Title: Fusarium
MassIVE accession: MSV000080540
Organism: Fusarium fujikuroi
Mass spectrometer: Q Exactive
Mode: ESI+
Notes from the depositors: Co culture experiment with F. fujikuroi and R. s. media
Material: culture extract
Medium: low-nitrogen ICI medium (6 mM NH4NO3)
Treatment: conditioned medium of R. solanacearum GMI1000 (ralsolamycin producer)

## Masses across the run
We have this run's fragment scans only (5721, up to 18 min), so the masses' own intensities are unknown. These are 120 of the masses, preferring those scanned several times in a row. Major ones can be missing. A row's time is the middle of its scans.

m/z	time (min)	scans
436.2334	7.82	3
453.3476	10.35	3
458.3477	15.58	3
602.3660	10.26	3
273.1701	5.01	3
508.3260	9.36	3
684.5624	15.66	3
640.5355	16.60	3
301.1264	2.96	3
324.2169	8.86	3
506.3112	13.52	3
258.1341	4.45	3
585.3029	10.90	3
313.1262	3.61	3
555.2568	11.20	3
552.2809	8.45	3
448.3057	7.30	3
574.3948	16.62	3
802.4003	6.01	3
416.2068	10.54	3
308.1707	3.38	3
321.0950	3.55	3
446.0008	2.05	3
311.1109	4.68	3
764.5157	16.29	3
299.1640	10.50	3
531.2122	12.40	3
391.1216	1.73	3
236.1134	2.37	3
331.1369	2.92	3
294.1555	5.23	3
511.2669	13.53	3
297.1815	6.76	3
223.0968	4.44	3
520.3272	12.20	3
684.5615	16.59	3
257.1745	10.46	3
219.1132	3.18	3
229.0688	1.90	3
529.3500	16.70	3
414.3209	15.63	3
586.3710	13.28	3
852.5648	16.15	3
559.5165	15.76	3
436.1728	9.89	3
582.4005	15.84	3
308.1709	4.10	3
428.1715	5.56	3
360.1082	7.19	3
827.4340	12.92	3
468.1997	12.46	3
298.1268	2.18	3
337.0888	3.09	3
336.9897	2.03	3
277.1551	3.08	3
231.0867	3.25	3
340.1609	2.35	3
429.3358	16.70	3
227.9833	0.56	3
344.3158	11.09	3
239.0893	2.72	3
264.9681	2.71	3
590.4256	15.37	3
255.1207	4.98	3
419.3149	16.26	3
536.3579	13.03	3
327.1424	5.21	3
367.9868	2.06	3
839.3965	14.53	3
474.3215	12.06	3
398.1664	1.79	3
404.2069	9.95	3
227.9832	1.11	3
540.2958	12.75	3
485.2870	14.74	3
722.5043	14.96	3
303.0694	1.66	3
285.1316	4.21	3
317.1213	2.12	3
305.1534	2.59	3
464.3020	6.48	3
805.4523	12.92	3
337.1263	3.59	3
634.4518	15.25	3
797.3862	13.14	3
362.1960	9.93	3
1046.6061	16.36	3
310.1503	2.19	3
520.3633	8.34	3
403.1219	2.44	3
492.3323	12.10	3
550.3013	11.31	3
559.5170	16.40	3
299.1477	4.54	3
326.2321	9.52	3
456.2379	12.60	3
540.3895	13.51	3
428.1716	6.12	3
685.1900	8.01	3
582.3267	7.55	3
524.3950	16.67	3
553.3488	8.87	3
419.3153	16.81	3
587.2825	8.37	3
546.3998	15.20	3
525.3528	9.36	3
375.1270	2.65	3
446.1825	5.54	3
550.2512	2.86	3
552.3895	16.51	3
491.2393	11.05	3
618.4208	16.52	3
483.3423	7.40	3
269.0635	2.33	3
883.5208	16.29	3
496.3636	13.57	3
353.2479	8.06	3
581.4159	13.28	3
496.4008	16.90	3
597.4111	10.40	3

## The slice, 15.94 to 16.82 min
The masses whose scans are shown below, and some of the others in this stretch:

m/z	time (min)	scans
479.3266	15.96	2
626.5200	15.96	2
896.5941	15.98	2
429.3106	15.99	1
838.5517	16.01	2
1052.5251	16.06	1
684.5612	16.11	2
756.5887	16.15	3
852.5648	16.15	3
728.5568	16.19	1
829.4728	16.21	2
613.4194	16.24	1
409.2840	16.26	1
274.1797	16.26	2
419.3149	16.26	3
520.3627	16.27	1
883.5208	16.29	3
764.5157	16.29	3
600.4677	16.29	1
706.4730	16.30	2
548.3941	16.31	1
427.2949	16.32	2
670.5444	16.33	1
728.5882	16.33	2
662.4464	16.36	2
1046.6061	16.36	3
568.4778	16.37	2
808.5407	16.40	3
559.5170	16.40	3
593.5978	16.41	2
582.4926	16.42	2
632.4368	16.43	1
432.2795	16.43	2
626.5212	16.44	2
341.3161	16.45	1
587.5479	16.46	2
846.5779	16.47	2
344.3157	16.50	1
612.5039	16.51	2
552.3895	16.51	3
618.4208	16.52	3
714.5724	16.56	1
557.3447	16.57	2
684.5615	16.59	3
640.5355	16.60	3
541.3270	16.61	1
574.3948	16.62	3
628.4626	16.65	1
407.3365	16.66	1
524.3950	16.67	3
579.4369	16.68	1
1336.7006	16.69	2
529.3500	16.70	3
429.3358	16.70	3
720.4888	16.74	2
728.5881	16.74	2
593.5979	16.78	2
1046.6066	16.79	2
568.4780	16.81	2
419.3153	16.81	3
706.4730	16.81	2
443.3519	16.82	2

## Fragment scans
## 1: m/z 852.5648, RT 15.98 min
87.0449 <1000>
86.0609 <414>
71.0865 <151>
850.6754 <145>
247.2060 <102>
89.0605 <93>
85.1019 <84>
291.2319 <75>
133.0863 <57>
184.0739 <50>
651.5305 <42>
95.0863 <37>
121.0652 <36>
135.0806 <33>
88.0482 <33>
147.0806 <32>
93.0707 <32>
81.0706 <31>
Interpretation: Ion formula C43H82NO15+; adduct and structure open. A better scan would help confirm this.
Peak formulas, by exact mass:
291.2319 C19H31O2+
247.2060 C17H27O+
133.0863 C6H13O3+
89.0605 C4H9O2+
87.0449 C4H7O2+
85.1019 C6H13+
71.0865 C5H11+

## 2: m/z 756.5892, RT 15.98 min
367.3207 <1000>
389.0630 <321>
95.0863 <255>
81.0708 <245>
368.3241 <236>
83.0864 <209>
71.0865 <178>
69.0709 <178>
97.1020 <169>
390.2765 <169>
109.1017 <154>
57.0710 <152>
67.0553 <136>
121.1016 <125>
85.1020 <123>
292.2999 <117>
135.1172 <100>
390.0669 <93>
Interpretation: Likely formula C43H82NO7P ([M+H]+, ion C43H83NO7P+). Class: Glycerophospholipids.
Peak formulas, by exact mass:
390.2765 C20H41NO4P+
367.3207 C23H43O3+
292.2999 C20H38N+
135.1172 C10H15+
121.1016 C9H13+
109.1017 C8H13+
97.1020 C7H13+
95.0863 C7H11+
85.1020 C6H13+
83.0864 C6H11+
81.0708 C6H9+
71.0865 C5H11+
69.0709 C5H9+
67.0553 C5H7+
57.0710 C4H9+

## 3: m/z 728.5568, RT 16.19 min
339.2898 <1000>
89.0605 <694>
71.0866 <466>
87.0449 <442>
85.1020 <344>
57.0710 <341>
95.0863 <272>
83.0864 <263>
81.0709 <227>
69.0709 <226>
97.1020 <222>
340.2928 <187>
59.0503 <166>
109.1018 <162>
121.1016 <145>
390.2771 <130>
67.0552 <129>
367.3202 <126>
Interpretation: Likely the lipid PE O-36:3 (C41H78NO7P, [M+H]+).
Peak formulas, by exact mass:
390.2771 C20H41NO4P+
367.3202 C23H43O3+
339.2898 C21H39O3+
121.1016 C9H13+
109.1018 C8H13+
97.1020 C7H13+
95.0863 C7H11+
87.0449 C4H7O2+
85.1020 C6H13+
83.0864 C6H11+
81.0709 C6H9+
71.0866 C5H11+
69.0709 C5H9+
67.0552 C5H7+
59.0503 C3H7O+
57.0710 C4H9+

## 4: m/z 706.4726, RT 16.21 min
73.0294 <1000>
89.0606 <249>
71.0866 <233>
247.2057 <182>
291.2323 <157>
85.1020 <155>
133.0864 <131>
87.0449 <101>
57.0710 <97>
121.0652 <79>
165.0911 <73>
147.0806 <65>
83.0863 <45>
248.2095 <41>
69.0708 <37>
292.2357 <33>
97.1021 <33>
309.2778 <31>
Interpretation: Likely formula C36H64O12 ([M+NH4]+, ion C36H68NO12+).
Peak formulas, by exact mass:
291.2323 C19H31O2+
247.2057 C17H27O+
165.0911 C10H13O2+
147.0806 C10H11O+
133.0864 C6H13O3+
121.0652 C8H9O+
89.0606 C4H9O2+
87.0449 C4H7O2+
85.1020 C6H13+
83.0863 C6H11+
73.0294 C3H5O2+
71.0866 C5H11+
Possible structures for C36H64O12 [M+NH4]+ (probability):
CCCCCCCCCc1ccc(OCCOCCOCCOCCOCCOCCOCCOCCOCCOCCOC=O)cc1 (in silico) (0.15)
CCCCCCCCCc1ccc(OCCOCCOCCOCCOCCOCCOCCOCCOCCOCC(=O)OC)cc1 (0.08)
CCCCCCCCCc1ccc(OCCOCCOCCOCCOCCOCCOCCOCCOCCOCCC(=O)O)cc1 (0.07)
none of these (0.70)

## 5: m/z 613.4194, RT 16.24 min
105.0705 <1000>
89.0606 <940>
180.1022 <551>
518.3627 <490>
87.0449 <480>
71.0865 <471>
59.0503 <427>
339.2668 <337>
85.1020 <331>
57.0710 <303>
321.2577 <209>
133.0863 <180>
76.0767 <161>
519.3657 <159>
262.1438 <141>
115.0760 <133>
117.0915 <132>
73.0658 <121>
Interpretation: Likely formula C36H53NO6 ([M+NH4]+, ion C36H57N2O6+).
Peak formulas, by exact mass:
518.3627 C34H48NO3+
339.2668 C19H35N2O3+
321.2577 C24H33+
262.1438 C15H20NO3+
180.1022 C10H14NO2+
117.0915 C6H13O2+
115.0760 C6H11O2+
105.0705 C8H9+
87.0449 C4H7O2+
85.1020 C6H13+
76.0767 C3H10NO+
73.0658 C4H9O+
71.0865 C5H11+
59.0503 C3H7O+
57.0710 C4H9+

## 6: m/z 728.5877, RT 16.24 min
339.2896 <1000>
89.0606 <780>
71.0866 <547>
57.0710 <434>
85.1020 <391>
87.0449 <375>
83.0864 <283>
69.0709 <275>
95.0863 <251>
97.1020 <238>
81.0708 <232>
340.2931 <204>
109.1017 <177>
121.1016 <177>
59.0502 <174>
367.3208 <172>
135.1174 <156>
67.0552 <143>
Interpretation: Tentatively CCCCCCCCCCCCCCCCCCOCCOCCOCCOCCOCCOCCOCCOCCOCCOCCO or a related isomer (C38H78O11, [M+NH4]+).
Peak formulas, by exact mass:
367.3208 C23H43O3+
339.2896 C21H39O3+
135.1174 C10H15+
121.1016 C9H13+
109.1017 C8H13+
97.1020 C7H13+
95.0863 C7H11+
87.0449 C4H7O2+
85.1020 C6H13+
83.0864 C6H11+
81.0708 C6H9+
71.0866 C5H11+
69.0709 C5H9+
67.0552 C5H7+
59.0502 C3H7O+
57.0710 C4H9+
Possible structures for C38H78O11 [M+NH4]+ (probability):
CCCCCCCCCCCCCCCCCCOCCOCCOCCOCCOCCOCCOCCOCCOCCOCCO (0.26)
none of these (0.74)

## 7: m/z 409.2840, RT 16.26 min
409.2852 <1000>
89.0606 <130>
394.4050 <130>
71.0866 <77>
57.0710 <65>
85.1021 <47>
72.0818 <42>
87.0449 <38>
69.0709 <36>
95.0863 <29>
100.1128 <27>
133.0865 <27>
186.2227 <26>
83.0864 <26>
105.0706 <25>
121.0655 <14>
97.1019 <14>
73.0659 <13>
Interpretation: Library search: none. No confident formula. Fragments with one fitting formula: 133.0865 C6H13O3+, 121.0655 C8H9O+, 105.0706 C8H9+, 100.1128 C6H14N+, 97.1019 C7H13+, 95.0863 C7H11+, 89.0606 C4H9O2+, 87.0449 C4H7O2+, 85.1021 C6H13+, 83.0864 C6H11+, 69.0709 C5H9+.

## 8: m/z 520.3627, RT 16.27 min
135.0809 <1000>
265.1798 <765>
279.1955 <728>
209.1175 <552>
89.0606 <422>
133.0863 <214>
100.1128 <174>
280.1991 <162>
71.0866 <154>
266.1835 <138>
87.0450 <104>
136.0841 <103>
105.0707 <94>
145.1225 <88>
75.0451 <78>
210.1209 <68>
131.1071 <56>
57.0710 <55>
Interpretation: Likely formula C30H46O6 ([M+NH4]+, ion C30H50NO6+).
Peak formulas, by exact mass:
279.1955 C17H27O3+
265.1798 C16H25O3+
209.1175 C12H17O3+
145.1225 C8H17O2+
135.0809 C9H11O+
131.1071 C7H15O2+
105.0707 C8H9+
87.0450 C4H7O2+
75.0451 C3H7O2+
71.0866 C5H11+

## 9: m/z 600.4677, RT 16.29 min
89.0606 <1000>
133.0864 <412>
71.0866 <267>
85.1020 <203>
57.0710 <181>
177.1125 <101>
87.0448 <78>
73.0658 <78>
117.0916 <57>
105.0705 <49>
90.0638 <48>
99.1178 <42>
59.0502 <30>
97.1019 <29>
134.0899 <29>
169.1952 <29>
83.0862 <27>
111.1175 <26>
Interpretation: Level 2: Polidocanol | C30H62O10 | [M+NH4]+ | CCCCCCCCCCCCOCCOCCOCCOCCOCCOCCOCCOCCOCCO Chain, branch and double-bond positions are not determined.
Peak formulas, by exact mass:
177.1125 C8H17O4+
169.1952 C12H25+
133.0864 C6H13O3+
117.0916 C6H13O2+
111.1175 C8H15+
99.1178 C7H15+
97.1019 C7H13+
89.0606 C4H9O2+
87.0448 C4H7O2+
85.1020 C6H13+
83.0862 C6H11+
73.0658 C4H9O+
71.0866 C5H11+
57.0710 C4H9+

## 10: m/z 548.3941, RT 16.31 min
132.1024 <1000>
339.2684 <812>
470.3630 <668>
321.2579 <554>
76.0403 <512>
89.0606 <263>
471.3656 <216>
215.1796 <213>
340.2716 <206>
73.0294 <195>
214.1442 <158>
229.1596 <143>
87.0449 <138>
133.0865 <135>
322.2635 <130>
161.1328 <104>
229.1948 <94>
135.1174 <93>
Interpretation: Likely formula C32H53NO6 ([M+H]+, ion C32H54NO6+).
Peak formulas, by exact mass:
470.3630 C30H48NO3+ (C2H6O3 lost)
339.2684 C24H35O+
229.1948 C17H25+
229.1596 C16H21O+
215.1796 C16H23+
214.1442 C11H20NO3+
161.1328 C12H17+
135.1174 C10H15+
132.1024 C6H14NO2+
87.0449 C4H7O2+
76.0403 C2H6NO2+
73.0294 C3H5O2+

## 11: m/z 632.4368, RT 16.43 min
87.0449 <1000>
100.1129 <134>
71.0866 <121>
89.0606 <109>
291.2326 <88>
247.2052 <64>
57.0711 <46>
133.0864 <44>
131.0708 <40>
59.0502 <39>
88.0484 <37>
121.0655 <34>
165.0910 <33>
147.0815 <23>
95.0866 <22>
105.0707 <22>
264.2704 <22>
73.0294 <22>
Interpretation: [M+NH4]+ of C33H58O10, probably CCCCCCCCCc1ccc(OCCOCCOCCOCCOCCOCCOCCOCCOC(C)=O)cc1.
Peak formulas, by exact mass:
291.2326 C19H31O2+ from *CCOCCOc1ccc(CCCCCCCCC)cc1
247.2052 C17H27O+ from *CCOc1ccc(CCCCCCCCC)cc1
133.0864 C6H13O3+ from *CCOCCOC(C)=O
89.0606 C4H9O2+ from *CCOC(C)=O
87.0449 C4H7O2+ from *CCOC(C)=O
71.0866 C5H11+ from *CCCCC
Possible structures for C33H58O10 [M+NH4]+ (probability):
CCCCCCCCCc1ccc(OCCOCCOCCOCCOCCOCCOCCOCCOC(C)=O)cc1 (0.70)
CCCCCCCCCc1ccc(OCCOCCOCCOCCOCCOCCOCCOCCC(=O)OC)cc1 (0.04)
none of these (0.26)

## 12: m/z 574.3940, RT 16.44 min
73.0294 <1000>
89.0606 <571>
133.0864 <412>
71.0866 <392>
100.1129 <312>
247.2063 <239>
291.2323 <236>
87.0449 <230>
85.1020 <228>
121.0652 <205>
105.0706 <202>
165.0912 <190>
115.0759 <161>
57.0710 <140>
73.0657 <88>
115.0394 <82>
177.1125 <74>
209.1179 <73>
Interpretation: Ion formula C30H56NO9+; adduct and structure open.
Peak formulas, by exact mass:
291.2323 C19H31O2+
247.2063 C17H27O+
209.1179 C12H17O3+
177.1125 C8H17O4+
165.0912 C10H13O2+
133.0864 C6H13O3+
121.0652 C8H9O+
115.0759 C6H11O2+
115.0394 C5H7O3+
105.0706 C8H9+
89.0606 C4H9O2+
87.0449 C4H7O2+
85.1020 C6H13+
73.0657 C4H9O+
73.0294 C3H5O2+
71.0866 C5H11+
57.0710 C4H9+

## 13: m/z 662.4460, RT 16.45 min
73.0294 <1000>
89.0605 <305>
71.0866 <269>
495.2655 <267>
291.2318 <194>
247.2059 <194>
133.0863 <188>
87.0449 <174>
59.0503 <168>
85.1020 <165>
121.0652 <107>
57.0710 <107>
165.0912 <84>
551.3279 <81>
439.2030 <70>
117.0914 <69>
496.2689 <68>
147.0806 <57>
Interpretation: Likely formula C34H60O11 ([M+NH4]+, ion C34H64NO11+).
Peak formulas, by exact mass:
291.2318 C19H31O2+
247.2059 C17H27O+
165.0912 C10H13O2+
147.0806 C10H11O+
133.0863 C6H13O3+
121.0652 C8H9O+
117.0914 C6H13O2+
89.0605 C4H9O2+
87.0449 C4H7O2+
85.1020 C6H13+
73.0294 C3H5O2+
71.0866 C5H11+
59.0503 C3H7O+
57.0710 C4H9+
Possible structures for C34H60O11 [M+NH4]+ (probability):
CCCCCCCCCc1ccc(OCCOCCOCCOCCOCCOCCOCCOCCOCCC(=O)O)cc1 (0.18)
CCCCCCCCCc1ccc(OCCOCCOCCOCCOCCOCCOCCOCCOCC(=O)OC)cc1 (0.07)
CCCCCCCCCc1ccc(OCCOCCOCCOCCOCCOCCOCCOCCOCCOC=O)cc1 (in silico) (0.03)
none of these (0.72)

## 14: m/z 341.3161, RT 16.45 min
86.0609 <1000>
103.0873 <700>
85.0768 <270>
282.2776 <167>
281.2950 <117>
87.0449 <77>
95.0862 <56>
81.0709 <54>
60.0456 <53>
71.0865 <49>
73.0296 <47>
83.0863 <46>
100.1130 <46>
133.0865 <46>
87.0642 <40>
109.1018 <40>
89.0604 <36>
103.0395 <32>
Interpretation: Likely formula C20H40N2O2 ([M+H]+, ion C20H41N2O2+).
Peak formulas, by exact mass:
281.2950 C18H37N2+ (C2H4O2 lost)
103.0873 C4H11N2O+
100.1130 C6H14N+
95.0862 C7H11+
87.0449 C4H7O2+
86.0609 C4H8NO+
85.0768 C4H9N2+
83.0863 C6H11+
81.0709 C6H9+
73.0296 C3H5O2+
71.0865 C5H11+
Possible structures for C20H40N2O2 [M+H]+ (probability):
CCCCCCCCCCCCCCCC(=O)NCCNC(C)=O (in silico) (0.20)
none of these (0.80)

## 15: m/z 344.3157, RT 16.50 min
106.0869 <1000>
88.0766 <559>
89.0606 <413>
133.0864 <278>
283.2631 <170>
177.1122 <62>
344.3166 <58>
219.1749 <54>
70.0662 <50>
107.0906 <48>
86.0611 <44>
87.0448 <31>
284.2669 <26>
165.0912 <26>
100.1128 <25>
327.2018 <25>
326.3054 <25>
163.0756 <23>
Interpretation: Level 3: related to the [M+H]+ ion of Lauryl diethanolamide, CCCCCCCCCCCC(=O)N(CCO)CCO, with +C4H8 (+56.0626 Da). That gives C20H41NO3 ([M+H]+). The scaffold is a hypothesis.
Peak formulas, by exact mass:
344.3166 C20H42NO3+ (precursor)
326.3054 C20H40NO2+ (H2O lost)
283.2631 C18H35O2+ (C2H7NO lost)
106.0869 C4H12NO2+
88.0766 C4H10NO+
70.0662 C4H8N+

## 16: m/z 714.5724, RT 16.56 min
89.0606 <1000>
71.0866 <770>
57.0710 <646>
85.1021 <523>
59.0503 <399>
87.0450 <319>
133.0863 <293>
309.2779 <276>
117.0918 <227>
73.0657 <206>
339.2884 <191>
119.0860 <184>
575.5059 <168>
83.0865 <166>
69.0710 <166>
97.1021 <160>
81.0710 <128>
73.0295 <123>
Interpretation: Likely formula C37H76O11 ([M+NH4]+, ion C37H80NO11+). Class: Organooxygen compounds.
Peak formulas, by exact mass:
119.0860 C9H11+
117.0918 C6H13O2+
97.1021 C7H13+
87.0450 C4H7O2+
85.1021 C6H13+
83.0865 C6H11+
81.0710 C6H9+
73.0657 C4H9O+
73.0295 C3H5O2+
71.0866 C5H11+
69.0710 C5H9+
59.0503 C3H7O+
57.0710 C4H9+
Possible structures for C37H76O11 [M+NH4]+ (probability):
CCCCCCCCCCCCCCCCCOCCOCCOCCOCCOCCOCCOCCOCCOCCOCCO (0.10)
none of these (0.90)

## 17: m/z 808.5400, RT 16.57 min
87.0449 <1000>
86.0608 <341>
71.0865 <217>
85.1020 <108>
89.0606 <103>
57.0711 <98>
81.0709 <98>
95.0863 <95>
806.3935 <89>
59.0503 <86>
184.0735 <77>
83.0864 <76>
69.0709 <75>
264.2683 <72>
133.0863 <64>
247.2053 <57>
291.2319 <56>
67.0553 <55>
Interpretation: Tentative composition C41H78NO14+.
Peak formulas, by exact mass:
291.2319 C19H31O2+
264.2683 C18H34N+
247.2053 C17H27O+
133.0863 C6H13O3+
95.0863 C7H11+
89.0606 C4H9O2+
87.0449 C4H7O2+
85.1020 C6H13+
83.0864 C6H11+
81.0709 C6H9+
71.0865 C5H11+
69.0709 C5H9+
67.0553 C5H7+
59.0503 C3H7O+

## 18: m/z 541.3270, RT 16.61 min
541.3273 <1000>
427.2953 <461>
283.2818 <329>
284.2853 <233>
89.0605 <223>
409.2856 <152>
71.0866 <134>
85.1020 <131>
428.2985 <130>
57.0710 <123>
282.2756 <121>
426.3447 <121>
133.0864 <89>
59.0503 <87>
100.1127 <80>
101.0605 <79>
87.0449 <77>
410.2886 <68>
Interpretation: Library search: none. No confident formula. Precursor loses C5H8O4 to 409.2856. Fragments with one fitting formula: 133.0864 C6H13O3+, 101.0605 C5H9O2+, 100.1127 C6H14N+, 89.0605 C4H9O2+, 87.0449 C4H7O2+, 85.1020 C6H13+.

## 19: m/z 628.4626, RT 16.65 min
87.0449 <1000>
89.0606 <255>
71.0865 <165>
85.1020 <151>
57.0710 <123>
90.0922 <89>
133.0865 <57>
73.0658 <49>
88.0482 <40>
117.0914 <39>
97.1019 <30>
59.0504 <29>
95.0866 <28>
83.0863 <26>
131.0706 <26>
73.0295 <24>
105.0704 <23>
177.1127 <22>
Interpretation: Likely formula C31H62O11 ([M+NH4]+, ion C31H66NO11+).
Peak formulas, by exact mass:
133.0865 C6H13O3+
89.0606 C4H9O2+
87.0449 C4H7O2+
85.1020 C6H13+
73.0658 C4H9O+
71.0865 C5H11+
57.0710 C4H9+

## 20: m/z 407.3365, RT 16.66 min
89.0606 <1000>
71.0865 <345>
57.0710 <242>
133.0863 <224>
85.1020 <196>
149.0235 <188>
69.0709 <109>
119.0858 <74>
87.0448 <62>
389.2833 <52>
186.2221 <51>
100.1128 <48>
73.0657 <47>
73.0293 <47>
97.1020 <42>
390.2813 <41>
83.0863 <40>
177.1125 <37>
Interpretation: [M+H]+ of C22H46O6. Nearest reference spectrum Laureth-5, CCCCCCCCCCCCOCCOCCOCCOCCOCCO; the fit is partial, so an isomer is as likely. The spectrum does not place double bonds or branches.
Peak formulas, by exact mass:
97.1020 C7H13+
87.0448 C4H7O2+
85.1020 C6H13+
83.0863 C6H11+
73.0657 C4H9O+
71.0865 C5H11+
69.0709 C5H9+
57.0710 C4H9+

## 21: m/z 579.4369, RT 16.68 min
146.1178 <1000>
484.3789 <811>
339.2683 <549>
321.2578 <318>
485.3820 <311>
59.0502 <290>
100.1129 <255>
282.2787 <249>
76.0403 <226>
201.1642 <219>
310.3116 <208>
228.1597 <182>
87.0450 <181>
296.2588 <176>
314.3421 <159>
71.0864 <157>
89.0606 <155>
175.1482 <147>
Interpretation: Likely formula C33H55NO6 ([M+NH4]+, ion C33H59N2O6+).
Peak formulas, by exact mass:
484.3789 C31H50NO3+
314.3421 C20H44NO+
310.3116 C20H40NO+
296.2588 C18H34NO2+
282.2787 C18H36NO+
228.1597 C12H22NO3+
201.1642 C15H21+
175.1482 C13H19+
146.1178 C7H16NO2+
100.1129 C6H14N+
87.0450 C4H7O2+
76.0403 C2H6NO2+
71.0864 C5H11+
59.0502 C3H7O+

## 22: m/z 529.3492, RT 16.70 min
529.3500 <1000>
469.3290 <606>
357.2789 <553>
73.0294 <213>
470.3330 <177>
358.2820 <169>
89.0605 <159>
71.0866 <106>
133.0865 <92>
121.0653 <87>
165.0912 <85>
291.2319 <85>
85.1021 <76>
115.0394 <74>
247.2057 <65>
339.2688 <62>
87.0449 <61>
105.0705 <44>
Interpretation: Likely formula C30H50O6 ([M+Na]+, ion C30H50NaO6+).
Peak formulas, by exact mass:
529.3500 C30H50NaO6+ (precursor)
469.3290 C28H46NaO4+ (C2H4O2 lost)
339.2688 C24H35O+
291.2319 C19H31O2+
247.2057 C17H27O+
165.0912 C10H13O2+
121.0653 C8H9O+
115.0394 C5H7O3+
105.0705 C8H9+
87.0449 C4H7O2+
85.1021 C6H13+
73.0294 C3H5O2+
71.0866 C5H11+

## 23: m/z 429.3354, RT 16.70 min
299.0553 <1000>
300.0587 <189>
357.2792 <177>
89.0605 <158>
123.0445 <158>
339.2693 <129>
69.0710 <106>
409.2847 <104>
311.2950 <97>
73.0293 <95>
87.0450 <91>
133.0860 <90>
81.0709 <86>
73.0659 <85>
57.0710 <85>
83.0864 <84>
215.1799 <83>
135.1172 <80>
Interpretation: Ion formula C28H45O3+; adduct and structure open.

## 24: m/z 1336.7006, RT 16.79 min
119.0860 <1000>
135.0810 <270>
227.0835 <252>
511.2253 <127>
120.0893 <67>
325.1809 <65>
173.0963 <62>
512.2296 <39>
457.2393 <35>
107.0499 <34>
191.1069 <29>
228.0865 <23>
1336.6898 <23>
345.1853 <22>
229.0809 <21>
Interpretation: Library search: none. No confident formula. Fragments with one fitting formula: 135.0810 C9H11O+, 119.0860 C9H11+.

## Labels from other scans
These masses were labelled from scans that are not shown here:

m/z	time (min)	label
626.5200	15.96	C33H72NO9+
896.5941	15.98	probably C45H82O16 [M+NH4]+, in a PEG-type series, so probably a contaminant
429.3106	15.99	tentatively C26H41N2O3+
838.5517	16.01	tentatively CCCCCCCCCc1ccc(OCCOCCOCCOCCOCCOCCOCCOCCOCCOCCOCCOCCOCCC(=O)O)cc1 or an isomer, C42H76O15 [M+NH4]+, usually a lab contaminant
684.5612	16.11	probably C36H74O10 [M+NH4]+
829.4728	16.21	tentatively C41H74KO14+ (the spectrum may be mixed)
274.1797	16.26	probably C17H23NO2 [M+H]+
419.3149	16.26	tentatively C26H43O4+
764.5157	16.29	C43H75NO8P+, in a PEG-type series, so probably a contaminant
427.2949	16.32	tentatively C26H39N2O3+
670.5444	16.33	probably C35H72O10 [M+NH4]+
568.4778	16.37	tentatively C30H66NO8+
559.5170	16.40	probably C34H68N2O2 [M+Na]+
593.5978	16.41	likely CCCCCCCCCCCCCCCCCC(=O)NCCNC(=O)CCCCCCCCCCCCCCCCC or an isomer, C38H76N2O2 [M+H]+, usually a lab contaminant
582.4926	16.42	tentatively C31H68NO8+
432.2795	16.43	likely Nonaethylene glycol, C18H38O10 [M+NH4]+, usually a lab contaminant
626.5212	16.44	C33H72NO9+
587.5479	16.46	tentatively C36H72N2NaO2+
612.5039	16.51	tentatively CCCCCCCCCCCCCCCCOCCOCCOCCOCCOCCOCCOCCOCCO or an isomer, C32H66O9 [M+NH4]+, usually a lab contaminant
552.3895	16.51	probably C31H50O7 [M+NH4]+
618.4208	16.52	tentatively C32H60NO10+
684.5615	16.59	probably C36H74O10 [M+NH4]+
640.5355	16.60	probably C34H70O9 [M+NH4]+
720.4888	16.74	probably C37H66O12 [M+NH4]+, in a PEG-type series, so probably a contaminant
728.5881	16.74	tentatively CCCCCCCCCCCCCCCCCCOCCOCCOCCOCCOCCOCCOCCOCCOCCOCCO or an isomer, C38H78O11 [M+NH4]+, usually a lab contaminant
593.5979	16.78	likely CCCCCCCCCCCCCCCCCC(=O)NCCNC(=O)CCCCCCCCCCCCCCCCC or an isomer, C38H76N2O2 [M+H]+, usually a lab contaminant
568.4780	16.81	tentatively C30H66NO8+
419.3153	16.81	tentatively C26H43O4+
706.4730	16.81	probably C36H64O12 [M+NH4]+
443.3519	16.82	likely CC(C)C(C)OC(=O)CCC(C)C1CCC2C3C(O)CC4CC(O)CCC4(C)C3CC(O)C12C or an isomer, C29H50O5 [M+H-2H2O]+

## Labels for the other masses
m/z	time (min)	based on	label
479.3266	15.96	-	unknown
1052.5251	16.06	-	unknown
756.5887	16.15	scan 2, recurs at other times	probably C43H82NO7P [M+H]+ (perhaps background, or a peak's tail)
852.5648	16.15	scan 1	probably C43H82NO15+, in a PEG-type series, so probably a contaminant
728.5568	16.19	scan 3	likely PE O-36:3, C41H78NO7P [M+H]+
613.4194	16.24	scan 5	probably C36H53NO6 [M+NH4]+
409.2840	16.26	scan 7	unknown
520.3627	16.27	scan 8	probably C30H46O6 [M+NH4]+
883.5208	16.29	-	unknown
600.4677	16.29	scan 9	putatively Polidocanol or an isomer, C30H62O10 [M+NH4]+, usually a lab contaminant
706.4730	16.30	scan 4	probably C36H64O12 [M+NH4]+
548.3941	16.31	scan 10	probably C32H53NO6 [M+H]+
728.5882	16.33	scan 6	tentatively CCCCCCCCCCCCCCCCCCOCCOCCOCCOCCOCCOCCOCCOCCOCCOCCO or an isomer, C38H78O11 [M+NH4]+, usually a lab contaminant
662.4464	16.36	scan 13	probably C34H60O11 [M+NH4]+
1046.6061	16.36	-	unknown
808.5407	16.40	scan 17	tentatively C41H78NO14+, in a PEG-type series, so probably a contaminant
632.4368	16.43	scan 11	likely CCCCCCCCCc1ccc(OCCOCCOCCOCCOCCOCCOCCOCCOC(C)=O)cc1, C33H58O10 [M+NH4]+, usually a lab contaminant
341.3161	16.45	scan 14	probably C20H40N2O2 [M+H]+
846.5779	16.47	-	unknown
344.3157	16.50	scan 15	probably C20H41NO3 [M+H]+
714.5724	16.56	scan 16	probably C37H76O11 [M+NH4]+
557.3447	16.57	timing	probably [M+Na]+ of the molecule that gives 552.3895 (C31H50O7)
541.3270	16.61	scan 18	unknown
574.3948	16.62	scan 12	C30H56NO9+
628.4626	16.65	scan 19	probably C31H62O11 [M+NH4]+
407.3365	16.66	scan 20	tentatively Laureth-5 or an isomer, C22H46O6 [M+H]+, usually a lab contaminant
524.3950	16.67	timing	probably [M+NH4]+ of the molecule that gives 529.3500 (C30H50O6)
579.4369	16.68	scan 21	probably C33H55NO6 [M+NH4]+
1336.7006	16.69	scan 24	unknown
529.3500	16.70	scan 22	probably C30H50O6 [M+Na]+
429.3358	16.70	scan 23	probably C28H45O3+
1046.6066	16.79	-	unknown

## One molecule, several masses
- At 16.51 min, 2 masses probably come from one molecule, C31H50O7: 552.3895 [M+NH4]+ and 557.3447 [M+Na]+.
- At 16.70 min, 2 masses probably come from one molecule, C30H50O6: 529.3500 [M+Na]+ and 524.3950 [M+NH4]+.